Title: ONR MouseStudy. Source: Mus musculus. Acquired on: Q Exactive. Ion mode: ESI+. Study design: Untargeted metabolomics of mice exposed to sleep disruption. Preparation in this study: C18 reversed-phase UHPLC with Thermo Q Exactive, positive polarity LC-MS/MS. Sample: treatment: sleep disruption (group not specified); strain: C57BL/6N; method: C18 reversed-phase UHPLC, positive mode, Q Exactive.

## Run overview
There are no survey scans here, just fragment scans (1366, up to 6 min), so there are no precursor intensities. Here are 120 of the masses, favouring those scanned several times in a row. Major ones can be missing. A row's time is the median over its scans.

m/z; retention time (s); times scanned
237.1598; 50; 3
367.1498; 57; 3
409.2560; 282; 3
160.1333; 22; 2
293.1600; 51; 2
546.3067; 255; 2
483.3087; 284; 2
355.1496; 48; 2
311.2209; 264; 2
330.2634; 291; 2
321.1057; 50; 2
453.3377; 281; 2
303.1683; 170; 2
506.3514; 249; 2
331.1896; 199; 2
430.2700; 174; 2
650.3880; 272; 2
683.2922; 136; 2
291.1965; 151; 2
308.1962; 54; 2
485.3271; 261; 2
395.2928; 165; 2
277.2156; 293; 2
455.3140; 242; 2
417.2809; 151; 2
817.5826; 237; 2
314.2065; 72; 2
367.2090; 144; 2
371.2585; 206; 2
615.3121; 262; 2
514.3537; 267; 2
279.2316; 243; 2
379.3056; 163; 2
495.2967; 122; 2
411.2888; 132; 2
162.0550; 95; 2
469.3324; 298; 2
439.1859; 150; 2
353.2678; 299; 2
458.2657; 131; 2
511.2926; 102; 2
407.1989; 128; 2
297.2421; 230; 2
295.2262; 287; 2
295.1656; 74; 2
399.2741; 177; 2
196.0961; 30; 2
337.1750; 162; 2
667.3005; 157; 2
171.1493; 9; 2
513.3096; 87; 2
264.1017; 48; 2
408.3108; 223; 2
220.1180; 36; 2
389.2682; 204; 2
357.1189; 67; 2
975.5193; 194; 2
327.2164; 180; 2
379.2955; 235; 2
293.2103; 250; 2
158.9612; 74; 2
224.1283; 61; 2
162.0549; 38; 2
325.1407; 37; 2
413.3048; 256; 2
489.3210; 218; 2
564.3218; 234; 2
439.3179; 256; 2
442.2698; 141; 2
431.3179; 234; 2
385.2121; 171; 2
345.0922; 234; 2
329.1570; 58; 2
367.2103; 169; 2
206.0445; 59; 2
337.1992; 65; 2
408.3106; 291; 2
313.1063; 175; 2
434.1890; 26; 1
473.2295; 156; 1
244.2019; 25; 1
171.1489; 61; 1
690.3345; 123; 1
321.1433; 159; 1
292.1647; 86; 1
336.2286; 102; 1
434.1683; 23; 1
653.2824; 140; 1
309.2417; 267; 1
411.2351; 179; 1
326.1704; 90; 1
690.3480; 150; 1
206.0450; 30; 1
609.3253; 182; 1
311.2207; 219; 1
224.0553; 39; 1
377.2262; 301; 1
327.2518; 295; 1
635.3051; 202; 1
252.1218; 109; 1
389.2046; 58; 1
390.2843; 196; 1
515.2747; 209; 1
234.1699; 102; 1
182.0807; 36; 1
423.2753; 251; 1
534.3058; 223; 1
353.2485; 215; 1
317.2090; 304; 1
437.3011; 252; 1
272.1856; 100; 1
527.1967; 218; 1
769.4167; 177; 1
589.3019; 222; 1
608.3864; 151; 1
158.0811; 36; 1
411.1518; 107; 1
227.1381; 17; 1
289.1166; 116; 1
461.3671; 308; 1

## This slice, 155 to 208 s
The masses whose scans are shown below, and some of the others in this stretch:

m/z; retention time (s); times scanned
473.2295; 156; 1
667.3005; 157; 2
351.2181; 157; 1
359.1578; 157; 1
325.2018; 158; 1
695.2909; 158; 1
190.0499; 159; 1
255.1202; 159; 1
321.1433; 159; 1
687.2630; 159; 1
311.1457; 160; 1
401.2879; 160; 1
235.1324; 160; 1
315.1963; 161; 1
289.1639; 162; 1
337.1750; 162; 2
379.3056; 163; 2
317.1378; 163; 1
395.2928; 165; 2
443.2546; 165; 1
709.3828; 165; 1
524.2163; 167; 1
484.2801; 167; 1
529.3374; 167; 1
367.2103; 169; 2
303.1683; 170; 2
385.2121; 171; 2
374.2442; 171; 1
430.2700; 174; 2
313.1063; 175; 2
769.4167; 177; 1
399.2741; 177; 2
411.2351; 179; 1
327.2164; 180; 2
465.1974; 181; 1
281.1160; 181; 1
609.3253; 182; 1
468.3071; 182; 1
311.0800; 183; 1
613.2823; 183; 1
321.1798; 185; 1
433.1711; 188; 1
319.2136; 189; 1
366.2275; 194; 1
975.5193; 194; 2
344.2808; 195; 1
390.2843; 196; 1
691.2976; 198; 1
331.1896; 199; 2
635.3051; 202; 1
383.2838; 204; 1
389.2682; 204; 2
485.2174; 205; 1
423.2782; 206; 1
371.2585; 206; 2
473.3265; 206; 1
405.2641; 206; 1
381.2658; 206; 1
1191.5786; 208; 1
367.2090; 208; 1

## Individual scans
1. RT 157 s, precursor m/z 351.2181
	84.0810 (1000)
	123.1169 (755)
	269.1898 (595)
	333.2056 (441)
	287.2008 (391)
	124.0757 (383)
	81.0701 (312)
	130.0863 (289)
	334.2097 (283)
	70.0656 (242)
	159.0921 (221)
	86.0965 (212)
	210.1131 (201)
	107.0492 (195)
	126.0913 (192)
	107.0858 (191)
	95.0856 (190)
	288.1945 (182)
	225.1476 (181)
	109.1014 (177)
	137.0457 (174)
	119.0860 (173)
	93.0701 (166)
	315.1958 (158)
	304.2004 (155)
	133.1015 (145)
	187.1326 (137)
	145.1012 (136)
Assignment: Candidate ion formulas, none certain: C21H27N4O+, score 0.59. The first would be C21H26N4O as [M+H]+. If C21H27N4O+: fragments: 333.2056 C21H25N4+, 269.1898 C19H25O+, 159.0921 C10H11N2+, 145.1012 C11H13+, 137.0457 C5H5N4O+, 126.0913 C7H12NO+, 124.0757 C7H10NO+, 123.1169 C9H15+, 119.0860 C9H11+, 109.1014 C8H13+, 107.0858 C8H11+, 107.0492 C7H7O+, 95.0856 C7H11+, 93.0701 C7H9+, 86.0965 C5H12N+, 84.0810 C5H10N+, 81.0701 C6H9+, 70.0656 C4H8N+. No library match.

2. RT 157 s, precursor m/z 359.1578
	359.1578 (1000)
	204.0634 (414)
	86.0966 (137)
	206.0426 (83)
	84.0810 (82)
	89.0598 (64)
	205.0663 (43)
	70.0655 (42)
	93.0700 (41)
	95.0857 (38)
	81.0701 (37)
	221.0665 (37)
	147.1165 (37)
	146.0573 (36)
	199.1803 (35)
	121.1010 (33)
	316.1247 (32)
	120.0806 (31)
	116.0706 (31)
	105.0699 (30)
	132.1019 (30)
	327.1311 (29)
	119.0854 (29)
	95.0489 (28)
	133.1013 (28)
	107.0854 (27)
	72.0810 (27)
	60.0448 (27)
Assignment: Likely formula C17H24N2O5 ([M+Na]+, ion C17H24N2NaO5+). A better scan would help confirm this.
Peak formulas, by exact mass: 60.0448 C2H6NO+; 70.0655 C4H8N+; 72.0810 C4H10N+; 81.0701 C6H9+; 84.0810 C5H10N+; 86.0966 C5H12N+; 93.0700 C7H9+; 95.0489 C6H7O+; 95.0857 C7H11+; 105.0699 C8H9+; 107.0854 C8H11+; 116.0706 C5H10NO2+; 119.0854 C9H11+; 120.0806 C8H10N+; 132.1019 C6H14NO2+; 146.0573 C7H9NNaO+; 147.1165 C11H15+; 204.0634 C9H11NNaO3+; 206.0426 C8H9NNaO4+; 327.1311 C16H20N2NaO4+ (CH4O lost); 359.1578 C17H24N2NaO5+ precursor

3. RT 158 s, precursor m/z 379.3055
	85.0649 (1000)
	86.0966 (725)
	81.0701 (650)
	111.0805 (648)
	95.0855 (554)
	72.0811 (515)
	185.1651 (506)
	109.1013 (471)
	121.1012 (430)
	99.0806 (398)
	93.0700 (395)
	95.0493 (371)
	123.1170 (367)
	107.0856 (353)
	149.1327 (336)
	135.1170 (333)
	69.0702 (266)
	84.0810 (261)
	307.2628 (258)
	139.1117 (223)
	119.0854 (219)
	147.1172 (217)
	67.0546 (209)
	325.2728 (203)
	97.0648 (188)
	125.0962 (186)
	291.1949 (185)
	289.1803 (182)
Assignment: Neutral losses: 3 H2O to 325.2728. By mass alone: 149.1327 C11H17+, 147.1172 C11H15+, 135.1170 C10H15+, 123.1170 C9H15+, 119.0854 C9H11+, 109.1013 C8H13+, 107.0856 C8H11+, 95.0855 C7H11+, 93.0700 C7H9+, 86.0966 C5H12N+, 84.0810 C5H10N+, 81.0701 C6H9+, 72.0811 C4H10N+, 69.0702 C5H9+, 67.0546 C5H7+. Often a marker: 86.0966 (leucine or isoleucine immonium), 84.0810 (lysine or pipecolate immonium); isomers are possible. Candidate ion formulas, none certain: C21H39N4O2+, score 0.17. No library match.

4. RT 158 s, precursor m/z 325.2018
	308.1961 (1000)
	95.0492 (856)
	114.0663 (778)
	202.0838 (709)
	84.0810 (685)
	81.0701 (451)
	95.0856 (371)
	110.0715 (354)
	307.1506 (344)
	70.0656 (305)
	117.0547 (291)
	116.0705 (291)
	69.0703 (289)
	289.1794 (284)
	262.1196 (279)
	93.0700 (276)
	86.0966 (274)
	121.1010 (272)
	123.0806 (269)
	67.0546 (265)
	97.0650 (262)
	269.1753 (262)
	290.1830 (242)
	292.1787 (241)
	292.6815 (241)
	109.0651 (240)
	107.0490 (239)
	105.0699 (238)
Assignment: Neutral losses: 2 H2O to 289.1794. By mass alone: 117.0547 C5H9O3+, 116.0705 C5H10NO2+, 105.0699 C8H9+, 95.0856 C7H11+, 93.0700 C7H9+, 86.0966 C5H12N+, 84.0810 C5H10N+, 81.0701 C6H9+, 70.0656 C4H8N+, 69.0703 C5H9+, 67.0546 C5H7+. Often a marker: 86.0966 (leucine or isoleucine immonium), 84.0810 (lysine or pipecolate immonium), 70.0656 (proline immonium); isomers are possible. Formula: undetermined. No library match.

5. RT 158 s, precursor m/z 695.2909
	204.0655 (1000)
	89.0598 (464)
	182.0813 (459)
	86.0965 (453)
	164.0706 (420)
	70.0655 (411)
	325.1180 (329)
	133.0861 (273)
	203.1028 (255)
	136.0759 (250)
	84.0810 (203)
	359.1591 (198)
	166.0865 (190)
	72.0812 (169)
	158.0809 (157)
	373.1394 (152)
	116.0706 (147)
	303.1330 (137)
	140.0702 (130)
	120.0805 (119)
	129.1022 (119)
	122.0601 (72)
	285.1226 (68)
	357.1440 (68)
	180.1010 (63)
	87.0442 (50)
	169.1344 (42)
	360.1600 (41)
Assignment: Ion formula probably C30H48N4NaO11S+. Another ion of the same compound would help confirm this.
Peak formulas, by exact mass: 70.0655 C4H8N+; 72.0812 C4H10N+; 84.0810 C5H10N+; 86.0965 C5H12N+; 87.0442 C4H7O2+; 89.0598 C4H9O2+; 116.0706 C5H10NO2+; 120.0805 C8H10N+; 122.0601 C7H8NO+; 129.1022 C6H13N2O+; 136.0759 C8H10NO+; 140.0702 C7H10NO2+; 158.0809 C7H12NO3+; 164.0706 C9H10NO2+; 166.0865 C9H12NO2+; 169.1344 C9H17N2O+; 180.1010 C10H14NO2+; 182.0813 C9H12NO3+; 203.1028 C8H15N2O4+

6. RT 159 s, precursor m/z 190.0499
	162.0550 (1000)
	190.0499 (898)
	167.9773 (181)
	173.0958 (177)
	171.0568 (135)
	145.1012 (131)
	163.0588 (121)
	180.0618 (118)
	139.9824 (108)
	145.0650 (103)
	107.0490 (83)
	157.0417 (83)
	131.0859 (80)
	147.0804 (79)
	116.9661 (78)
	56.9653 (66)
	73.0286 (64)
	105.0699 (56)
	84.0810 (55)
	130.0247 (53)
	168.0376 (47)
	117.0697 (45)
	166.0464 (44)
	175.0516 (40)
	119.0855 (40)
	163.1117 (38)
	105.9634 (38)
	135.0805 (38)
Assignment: Composition C10H8NO3+; not identified further. A better scan would help confirm this.

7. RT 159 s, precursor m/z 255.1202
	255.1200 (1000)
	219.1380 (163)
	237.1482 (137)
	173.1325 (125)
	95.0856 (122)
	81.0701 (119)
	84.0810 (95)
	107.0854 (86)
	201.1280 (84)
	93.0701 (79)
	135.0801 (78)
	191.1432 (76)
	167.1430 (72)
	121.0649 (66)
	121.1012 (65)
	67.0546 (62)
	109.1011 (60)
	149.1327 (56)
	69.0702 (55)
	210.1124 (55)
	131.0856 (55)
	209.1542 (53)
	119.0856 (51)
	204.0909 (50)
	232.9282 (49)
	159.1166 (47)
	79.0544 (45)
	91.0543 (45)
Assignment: By mass alone: 131.0856 C10H11+, 119.0856 C9H11+, 109.1011 C8H13+, 95.0856 C7H11+, 93.0701 C7H9+, 91.0543 C7H7+, 84.0810 C5H10N+, 81.0701 C6H9+, 79.0544 C6H7+, 69.0702 C5H9+, 67.0546 C5H7+. Often a marker: 91.0543 (benzyl or tropylium), 84.0810 (lysine or pipecolate immonium); isomers are possible. Formula: undetermined. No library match.

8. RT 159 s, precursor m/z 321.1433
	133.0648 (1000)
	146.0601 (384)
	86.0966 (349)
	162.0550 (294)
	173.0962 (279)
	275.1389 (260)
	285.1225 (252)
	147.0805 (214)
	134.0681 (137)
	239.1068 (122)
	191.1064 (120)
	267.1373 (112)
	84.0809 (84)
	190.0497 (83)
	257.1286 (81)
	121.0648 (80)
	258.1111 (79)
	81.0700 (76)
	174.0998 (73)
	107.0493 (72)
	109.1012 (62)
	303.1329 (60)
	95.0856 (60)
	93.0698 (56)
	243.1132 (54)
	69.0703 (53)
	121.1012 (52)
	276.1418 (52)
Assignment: Ion formula probably C16H21N2O5+.
Peak formulas, by exact mass: 69.0703 C5H9+; 81.0700 C6H9+; 84.0809 C5H10N+; 86.0966 C5H12N+; 93.0698 C7H9+; 95.0856 C7H11+; 107.0493 C7H7O+; 109.1012 C8H13+; 121.0648 C8H9O+; 133.0648 C9H9O+; 146.0601 C9H8NO+; 147.0805 C10H11O+; 162.0550 C9H8NO2+; 173.0962 C12H13O+; 190.0497 C10H8NO3+; 191.1064 C12H15O2+; 243.1132 C14H15N2O2+ (C2H6O3 lost); 257.1286 C15H17N2O2+ (CH2O2 + H2O lost); 258.1111 C15H16NO3+ (CH5NO2 lost); 275.1389 C15H19N2O3+ (CH2O2 lost); 285.1225 C16H17N2O3+ (2 H2O lost); 303.1329 C16H19N2O4+ (H2O lost)

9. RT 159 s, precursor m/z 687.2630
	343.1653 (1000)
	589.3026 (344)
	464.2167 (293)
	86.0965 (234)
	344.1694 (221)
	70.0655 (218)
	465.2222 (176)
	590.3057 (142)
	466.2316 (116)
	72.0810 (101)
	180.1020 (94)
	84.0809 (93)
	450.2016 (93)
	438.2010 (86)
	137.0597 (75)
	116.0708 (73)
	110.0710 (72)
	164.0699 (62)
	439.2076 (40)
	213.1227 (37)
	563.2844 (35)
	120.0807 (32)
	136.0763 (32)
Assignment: Ion formula probably C34H40N4NaO10+. Another ion of the same compound would help confirm this.
Peak formulas, by exact mass: 70.0655 C4H8N+; 72.0810 C4H10N+; 84.0809 C5H10N+; 86.0965 C5H12N+; 110.0710 C5H8N3+; 116.0708 C5H10NO2+; 137.0597 C8H9O2+; 164.0699 C9H10NO2+; 180.1020 C10H14NO2+

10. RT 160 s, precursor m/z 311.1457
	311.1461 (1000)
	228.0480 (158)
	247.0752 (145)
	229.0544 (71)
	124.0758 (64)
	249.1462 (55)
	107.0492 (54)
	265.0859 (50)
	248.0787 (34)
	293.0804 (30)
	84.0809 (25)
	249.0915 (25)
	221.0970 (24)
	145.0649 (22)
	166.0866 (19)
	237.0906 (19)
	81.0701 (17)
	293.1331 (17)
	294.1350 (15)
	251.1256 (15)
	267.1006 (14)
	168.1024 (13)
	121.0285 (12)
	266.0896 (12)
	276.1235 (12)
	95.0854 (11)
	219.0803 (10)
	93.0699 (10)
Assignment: By mass alone: 95.0854 C7H11+, 93.0699 C7H9+, 84.0809 C5H10N+, 81.0701 C6H9+. Often a marker: 84.0809 (lysine or pipecolate immonium); isomers are possible. Formula: undetermined. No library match.

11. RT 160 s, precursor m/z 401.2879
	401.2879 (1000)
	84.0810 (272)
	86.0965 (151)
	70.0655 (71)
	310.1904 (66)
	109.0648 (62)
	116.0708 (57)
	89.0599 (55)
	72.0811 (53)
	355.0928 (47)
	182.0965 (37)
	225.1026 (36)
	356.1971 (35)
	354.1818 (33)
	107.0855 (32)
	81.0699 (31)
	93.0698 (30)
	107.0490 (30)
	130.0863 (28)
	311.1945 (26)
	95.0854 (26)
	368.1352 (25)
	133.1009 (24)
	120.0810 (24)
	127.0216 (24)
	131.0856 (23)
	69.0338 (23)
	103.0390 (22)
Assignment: By mass alone: 131.0856 C10H11+, 120.0810 C8H10N+, 116.0708 C5H10NO2+, 107.0855 C8H11+, 103.0390 C4H7O3+, 95.0854 C7H11+, 93.0698 C7H9+, 89.0599 C4H9O2+, 86.0965 C5H12N+, 84.0810 C5H10N+, 81.0699 C6H9+, 72.0811 C4H10N+, 70.0655 C4H8N+. Often a marker: 89.0599 (polyethylene glycol unit), 86.0965 (leucine or isoleucine immonium), 84.0810 (lysine or pipecolate immonium); isomers are possible. Formula: undetermined. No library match.

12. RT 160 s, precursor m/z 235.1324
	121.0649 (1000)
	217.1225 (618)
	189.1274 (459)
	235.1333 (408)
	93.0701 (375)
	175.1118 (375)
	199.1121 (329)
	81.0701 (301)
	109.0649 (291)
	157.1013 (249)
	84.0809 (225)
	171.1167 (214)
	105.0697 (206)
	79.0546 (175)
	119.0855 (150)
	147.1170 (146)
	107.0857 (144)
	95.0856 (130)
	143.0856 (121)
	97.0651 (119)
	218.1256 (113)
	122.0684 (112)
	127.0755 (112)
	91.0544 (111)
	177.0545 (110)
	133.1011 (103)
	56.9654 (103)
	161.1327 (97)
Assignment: Neutral losses: H2O to 217.1225, 2 H2O to 199.1121, CH2O2 to 189.1274, C2H4O2 to 175.1118. By mass alone: 171.1167 C13H15+, 161.1327 C12H17+, 157.1013 C12H13+, 147.1170 C11H15+, 143.0856 C11H11+, 119.0855 C9H11+, 107.0857 C8H11+, 105.0697 C8H9+, 95.0856 C7H11+, 93.0701 C7H9+, 91.0544 C7H7+, 84.0809 C5H10N+, 81.0701 C6H9+, 79.0546 C6H7+. Often a marker: 84.0809 (lysine or pipecolate immonium); isomers are possible. Formula: undetermined. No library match.

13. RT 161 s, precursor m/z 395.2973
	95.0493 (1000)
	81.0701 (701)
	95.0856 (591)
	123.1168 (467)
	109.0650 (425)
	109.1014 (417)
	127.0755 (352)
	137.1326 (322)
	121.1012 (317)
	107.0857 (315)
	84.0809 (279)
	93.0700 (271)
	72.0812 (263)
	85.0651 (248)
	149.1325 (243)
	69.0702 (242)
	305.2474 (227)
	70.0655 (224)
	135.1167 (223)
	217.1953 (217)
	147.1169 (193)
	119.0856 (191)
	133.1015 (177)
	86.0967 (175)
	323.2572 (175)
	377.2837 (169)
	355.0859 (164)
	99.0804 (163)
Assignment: By mass alone: 149.1325 C11H17+, 147.1169 C11H15+, 137.1326 C10H17+, 135.1167 C10H15+, 123.1168 C9H15+, 119.0856 C9H11+, 109.1014 C8H13+, 107.0857 C8H11+, 95.0856 C7H11+, 93.0700 C7H9+, 86.0967 C5H12N+, 84.0809 C5H10N+, 81.0701 C6H9+, 72.0812 C4H10N+, 70.0655 C4H8N+, 69.0702 C5H9+. Often a marker: 86.0967 (leucine or isoleucine immonium), 84.0809 (lysine or pipecolate immonium), 70.0655 (proline immonium); isomers are possible. Formula: undetermined. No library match.

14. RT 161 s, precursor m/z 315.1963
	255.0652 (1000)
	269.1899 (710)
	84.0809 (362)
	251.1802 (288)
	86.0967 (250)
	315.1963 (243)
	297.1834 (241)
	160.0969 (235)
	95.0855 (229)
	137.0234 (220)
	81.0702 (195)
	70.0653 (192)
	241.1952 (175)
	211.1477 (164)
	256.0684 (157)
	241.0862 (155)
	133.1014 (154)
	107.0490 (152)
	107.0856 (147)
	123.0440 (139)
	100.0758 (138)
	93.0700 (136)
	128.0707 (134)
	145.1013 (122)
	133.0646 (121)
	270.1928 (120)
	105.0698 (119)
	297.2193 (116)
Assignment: Neutral losses: CH2O2 to 269.1899, CH2O2 + H2O to 251.1802, C2H2O3 to 241.1952. By mass alone: 145.1013 C11H13+, 107.0856 C8H11+, 105.0698 C8H9+, 95.0855 C7H11+, 93.0700 C7H9+, 86.0967 C5H12N+, 84.0809 C5H10N+, 81.0702 C6H9+, 70.0653 C4H8N+. Often a marker: 86.0967 (leucine or isoleucine immonium), 84.0809 (lysine or pipecolate immonium), 70.0653 (proline immonium); isomers are possible. Formula: undetermined. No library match.

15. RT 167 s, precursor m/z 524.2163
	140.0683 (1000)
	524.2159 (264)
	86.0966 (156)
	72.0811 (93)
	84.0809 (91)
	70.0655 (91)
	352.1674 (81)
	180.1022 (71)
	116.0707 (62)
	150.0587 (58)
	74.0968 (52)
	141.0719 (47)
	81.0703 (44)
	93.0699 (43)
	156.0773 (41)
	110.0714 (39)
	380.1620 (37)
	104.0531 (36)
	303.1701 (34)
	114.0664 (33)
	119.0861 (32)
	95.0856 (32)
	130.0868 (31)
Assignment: By mass alone: 116.0707 C5H10NO2+, 86.0966 C5H12N+, 84.0809 C5H10N+, 74.0968 C4H12N+, 72.0811 C4H10N+, 70.0655 C4H8N+. Often a marker: 86.0966 (leucine or isoleucine immonium); isomers are possible. Formula: undetermined. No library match.

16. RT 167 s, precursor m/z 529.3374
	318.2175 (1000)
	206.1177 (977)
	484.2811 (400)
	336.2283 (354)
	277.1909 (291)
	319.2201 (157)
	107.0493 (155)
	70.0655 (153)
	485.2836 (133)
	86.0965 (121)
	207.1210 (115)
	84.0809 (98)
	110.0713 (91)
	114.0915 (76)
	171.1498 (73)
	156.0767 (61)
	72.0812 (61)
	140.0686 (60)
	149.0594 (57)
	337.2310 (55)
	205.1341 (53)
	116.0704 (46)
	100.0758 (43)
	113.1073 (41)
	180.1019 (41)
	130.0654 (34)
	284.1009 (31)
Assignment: Neutral losses: C2H7N to 484.2811. By mass alone: 86.0965 C5H12N+, 84.0809 C5H10N+, 72.0812 C4H10N+, 70.0655 C4H8N+. Often a marker: 70.0655 (proline immonium); isomers are possible. Formula: undetermined. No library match.

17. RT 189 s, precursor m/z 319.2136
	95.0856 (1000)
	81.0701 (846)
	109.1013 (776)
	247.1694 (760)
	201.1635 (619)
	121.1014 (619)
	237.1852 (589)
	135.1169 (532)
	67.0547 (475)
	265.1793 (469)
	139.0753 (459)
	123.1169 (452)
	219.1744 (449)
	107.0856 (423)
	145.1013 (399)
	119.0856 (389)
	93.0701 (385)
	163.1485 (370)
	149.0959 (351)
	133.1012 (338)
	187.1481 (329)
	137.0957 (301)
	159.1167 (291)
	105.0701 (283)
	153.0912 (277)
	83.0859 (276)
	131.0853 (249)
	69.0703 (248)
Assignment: By mass alone: 163.1485 C12H19+, 159.1167 C12H15+, 145.1013 C11H13+, 135.1169 C10H15+, 131.0853 C10H11+, 123.1169 C9H15+, 119.0856 C9H11+, 109.1013 C8H13+, 107.0856 C8H11+, 105.0701 C8H9+, 95.0856 C7H11+, 93.0701 C7H9+, 83.0859 C6H11+, 81.0701 C6H9+, 69.0703 C5H9+, 67.0547 C5H7+. Formula: undetermined. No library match.

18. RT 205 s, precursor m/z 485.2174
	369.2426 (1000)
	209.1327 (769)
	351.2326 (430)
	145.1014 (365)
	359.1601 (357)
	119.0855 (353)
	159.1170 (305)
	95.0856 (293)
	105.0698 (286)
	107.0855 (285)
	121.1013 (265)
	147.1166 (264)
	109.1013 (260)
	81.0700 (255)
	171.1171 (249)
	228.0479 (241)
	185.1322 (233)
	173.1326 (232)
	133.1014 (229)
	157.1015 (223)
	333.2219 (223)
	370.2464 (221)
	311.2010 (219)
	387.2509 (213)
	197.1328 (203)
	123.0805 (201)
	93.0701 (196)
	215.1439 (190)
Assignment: By mass alone: 173.1326 C13H17+, 171.1171 C13H15+, 159.1170 C12H15+, 157.1015 C12H13+, 147.1166 C11H15+, 145.1014 C11H13+, 119.0855 C9H11+, 109.1013 C8H13+, 107.0855 C8H11+, 105.0698 C8H9+, 95.0856 C7H11+, 93.0701 C7H9+, 81.0700 C6H9+. Formula: undetermined. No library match.

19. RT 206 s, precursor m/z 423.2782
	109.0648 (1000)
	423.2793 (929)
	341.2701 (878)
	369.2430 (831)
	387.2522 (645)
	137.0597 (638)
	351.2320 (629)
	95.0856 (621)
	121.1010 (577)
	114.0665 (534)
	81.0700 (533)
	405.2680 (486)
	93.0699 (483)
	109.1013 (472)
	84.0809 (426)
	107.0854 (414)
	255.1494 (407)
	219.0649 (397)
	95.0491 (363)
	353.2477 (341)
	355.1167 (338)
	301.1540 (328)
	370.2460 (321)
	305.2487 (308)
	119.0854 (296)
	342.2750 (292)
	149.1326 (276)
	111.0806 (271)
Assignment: Neutral losses: H2O to 405.2680. By mass alone: 149.1326 C11H17+, 119.0854 C9H11+, 109.1013 C8H13+, 107.0854 C8H11+, 95.0856 C7H11+, 93.0699 C7H9+, 84.0809 C5H10N+, 81.0700 C6H9+. Often a marker: 84.0809 (lysine or pipecolate immonium); isomers are possible. Formula: undetermined. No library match.

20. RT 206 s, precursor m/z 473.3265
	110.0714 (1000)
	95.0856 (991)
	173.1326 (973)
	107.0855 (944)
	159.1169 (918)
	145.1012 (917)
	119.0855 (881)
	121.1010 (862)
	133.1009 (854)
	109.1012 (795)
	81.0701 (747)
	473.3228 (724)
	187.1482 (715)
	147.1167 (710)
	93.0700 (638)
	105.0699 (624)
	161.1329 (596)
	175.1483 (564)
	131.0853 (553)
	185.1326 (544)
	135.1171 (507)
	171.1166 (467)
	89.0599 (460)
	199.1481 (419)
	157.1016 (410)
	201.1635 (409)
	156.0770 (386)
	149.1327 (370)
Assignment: Composition C29H45O5+; not identified further.
Peak formulas, by exact mass: 81.0701 C6H9+; 93.0700 C7H9+; 95.0856 C7H11+; 105.0699 C8H9+; 107.0855 C8H11+; 109.1012 C8H13+; 119.0855 C9H11+; 131.0853 C10H11+; 135.1171 C10H15+; 145.1012 C11H13+; 147.1167 C11H15+; 149.1327 C11H17+; 157.1016 C12H13+; 159.1169 C12H15+; 161.1329 C12H17+; 171.1166 C13H15+; 173.1326 C13H17+; 175.1483 C13H19+; 185.1326 C14H17+; 187.1482 C14H19+; 199.1481 C15H19+; 201.1635 C15H21+; 473.3228 C29H45O5+ precursor

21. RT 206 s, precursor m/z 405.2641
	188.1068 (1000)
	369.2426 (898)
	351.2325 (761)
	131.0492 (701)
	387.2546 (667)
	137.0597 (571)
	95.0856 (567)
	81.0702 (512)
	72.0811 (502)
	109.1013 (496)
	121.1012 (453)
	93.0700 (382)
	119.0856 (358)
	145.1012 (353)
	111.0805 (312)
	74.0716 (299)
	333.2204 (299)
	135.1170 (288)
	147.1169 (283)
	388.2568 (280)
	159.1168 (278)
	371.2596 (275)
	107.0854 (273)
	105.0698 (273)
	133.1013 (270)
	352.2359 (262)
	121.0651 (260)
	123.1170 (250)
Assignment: Neutral losses: H2O to 387.2546, 2 H2O to 369.2426, 3 H2O to 351.2325. By mass alone: 159.1168 C12H15+, 147.1169 C11H15+, 145.1012 C11H13+, 135.1170 C10H15+, 123.1170 C9H15+, 119.0856 C9H11+, 109.1013 C8H13+, 107.0854 C8H11+, 105.0698 C8H9+, 95.0856 C7H11+, 93.0700 C7H9+, 81.0702 C6H9+, 74.0716 C2H8N3+, 72.0811 C4H10N+. Formula: undetermined. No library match.

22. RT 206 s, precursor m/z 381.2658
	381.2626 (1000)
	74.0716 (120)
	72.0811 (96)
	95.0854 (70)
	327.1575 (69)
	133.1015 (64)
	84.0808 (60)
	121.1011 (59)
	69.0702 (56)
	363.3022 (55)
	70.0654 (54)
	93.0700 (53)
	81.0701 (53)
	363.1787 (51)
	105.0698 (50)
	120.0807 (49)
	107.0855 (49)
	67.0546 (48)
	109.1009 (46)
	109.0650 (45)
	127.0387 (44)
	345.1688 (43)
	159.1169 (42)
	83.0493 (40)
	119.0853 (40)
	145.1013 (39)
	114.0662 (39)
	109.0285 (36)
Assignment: By mass alone: 159.1169 C12H15+, 145.1013 C11H13+, 120.0807 C8H10N+, 119.0853 C9H11+, 109.1009 C8H13+, 107.0855 C8H11+, 105.0698 C8H9+, 95.0854 C7H11+, 93.0700 C7H9+, 84.0808 C5H10N+, 81.0701 C6H9+, 74.0716 C2H8N3+, 72.0811 C4H10N+, 70.0654 C4H8N+, 69.0702 C5H9+, 67.0546 C5H7+. Often a marker: 120.0807 (phenylalanine immonium), 84.0808 (lysine or pipecolate immonium), 70.0654 (proline immonium); isomers are possible. Formula: undetermined. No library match.

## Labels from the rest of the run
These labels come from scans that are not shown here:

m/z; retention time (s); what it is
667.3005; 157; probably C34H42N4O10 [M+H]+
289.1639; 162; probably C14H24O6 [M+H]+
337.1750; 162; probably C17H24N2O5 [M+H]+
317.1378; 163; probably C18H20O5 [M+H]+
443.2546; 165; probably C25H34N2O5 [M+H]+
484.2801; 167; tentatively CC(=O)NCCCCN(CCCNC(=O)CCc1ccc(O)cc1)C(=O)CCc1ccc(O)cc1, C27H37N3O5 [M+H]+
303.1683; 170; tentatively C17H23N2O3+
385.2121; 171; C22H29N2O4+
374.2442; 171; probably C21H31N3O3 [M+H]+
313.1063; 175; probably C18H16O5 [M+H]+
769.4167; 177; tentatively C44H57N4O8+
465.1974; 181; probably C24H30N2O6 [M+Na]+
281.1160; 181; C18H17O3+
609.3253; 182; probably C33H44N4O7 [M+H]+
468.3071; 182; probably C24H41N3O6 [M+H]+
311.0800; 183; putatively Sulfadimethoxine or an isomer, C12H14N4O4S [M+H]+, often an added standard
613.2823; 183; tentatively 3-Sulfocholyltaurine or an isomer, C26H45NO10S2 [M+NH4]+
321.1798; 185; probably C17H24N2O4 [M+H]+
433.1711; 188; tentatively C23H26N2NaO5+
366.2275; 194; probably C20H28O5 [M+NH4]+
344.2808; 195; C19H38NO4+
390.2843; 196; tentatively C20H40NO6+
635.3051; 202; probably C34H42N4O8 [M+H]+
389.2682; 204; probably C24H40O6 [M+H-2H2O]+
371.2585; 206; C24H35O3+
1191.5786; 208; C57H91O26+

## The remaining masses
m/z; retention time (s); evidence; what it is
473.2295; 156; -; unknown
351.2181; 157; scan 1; unknown
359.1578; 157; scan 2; probably C17H24N2O5 [M+Na]+
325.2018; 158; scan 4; unknown
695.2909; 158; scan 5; tentatively C30H48N4NaO11S+
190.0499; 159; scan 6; probably C10H8NO3+
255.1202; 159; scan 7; unknown
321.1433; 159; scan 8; tentatively C16H21N2O5+
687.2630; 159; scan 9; tentatively C34H40N4NaO10+
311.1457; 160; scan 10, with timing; probably [M+Na]+ of the molecule that gives 289.1639 (C14H24O6)
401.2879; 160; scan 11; unknown
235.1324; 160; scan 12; unknown
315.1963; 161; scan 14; unknown
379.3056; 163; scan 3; unknown
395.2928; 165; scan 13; unknown
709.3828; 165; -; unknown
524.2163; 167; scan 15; unknown
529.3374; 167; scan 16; unknown
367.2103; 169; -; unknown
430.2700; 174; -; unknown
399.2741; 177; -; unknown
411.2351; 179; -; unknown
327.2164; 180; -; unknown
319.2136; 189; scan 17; unknown
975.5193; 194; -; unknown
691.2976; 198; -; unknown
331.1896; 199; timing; probably [M+H-H2O]+ of the molecule that gives 366.2275 (C20H28O5)
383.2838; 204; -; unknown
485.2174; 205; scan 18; unknown
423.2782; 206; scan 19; unknown
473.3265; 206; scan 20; C29H45O5+
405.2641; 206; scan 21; unknown
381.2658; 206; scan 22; unknown
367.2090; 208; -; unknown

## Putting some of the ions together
- At 162 s, 2 masses probably come from one molecule, C14H24O6: 289.1639 [M+H]+ and 311.1457 [M+Na]+.
- At 194 s, 2 masses probably come from one molecule, C20H28O5: 366.2275 [M+NH4]+ and 331.1896 [M+H-H2O]+.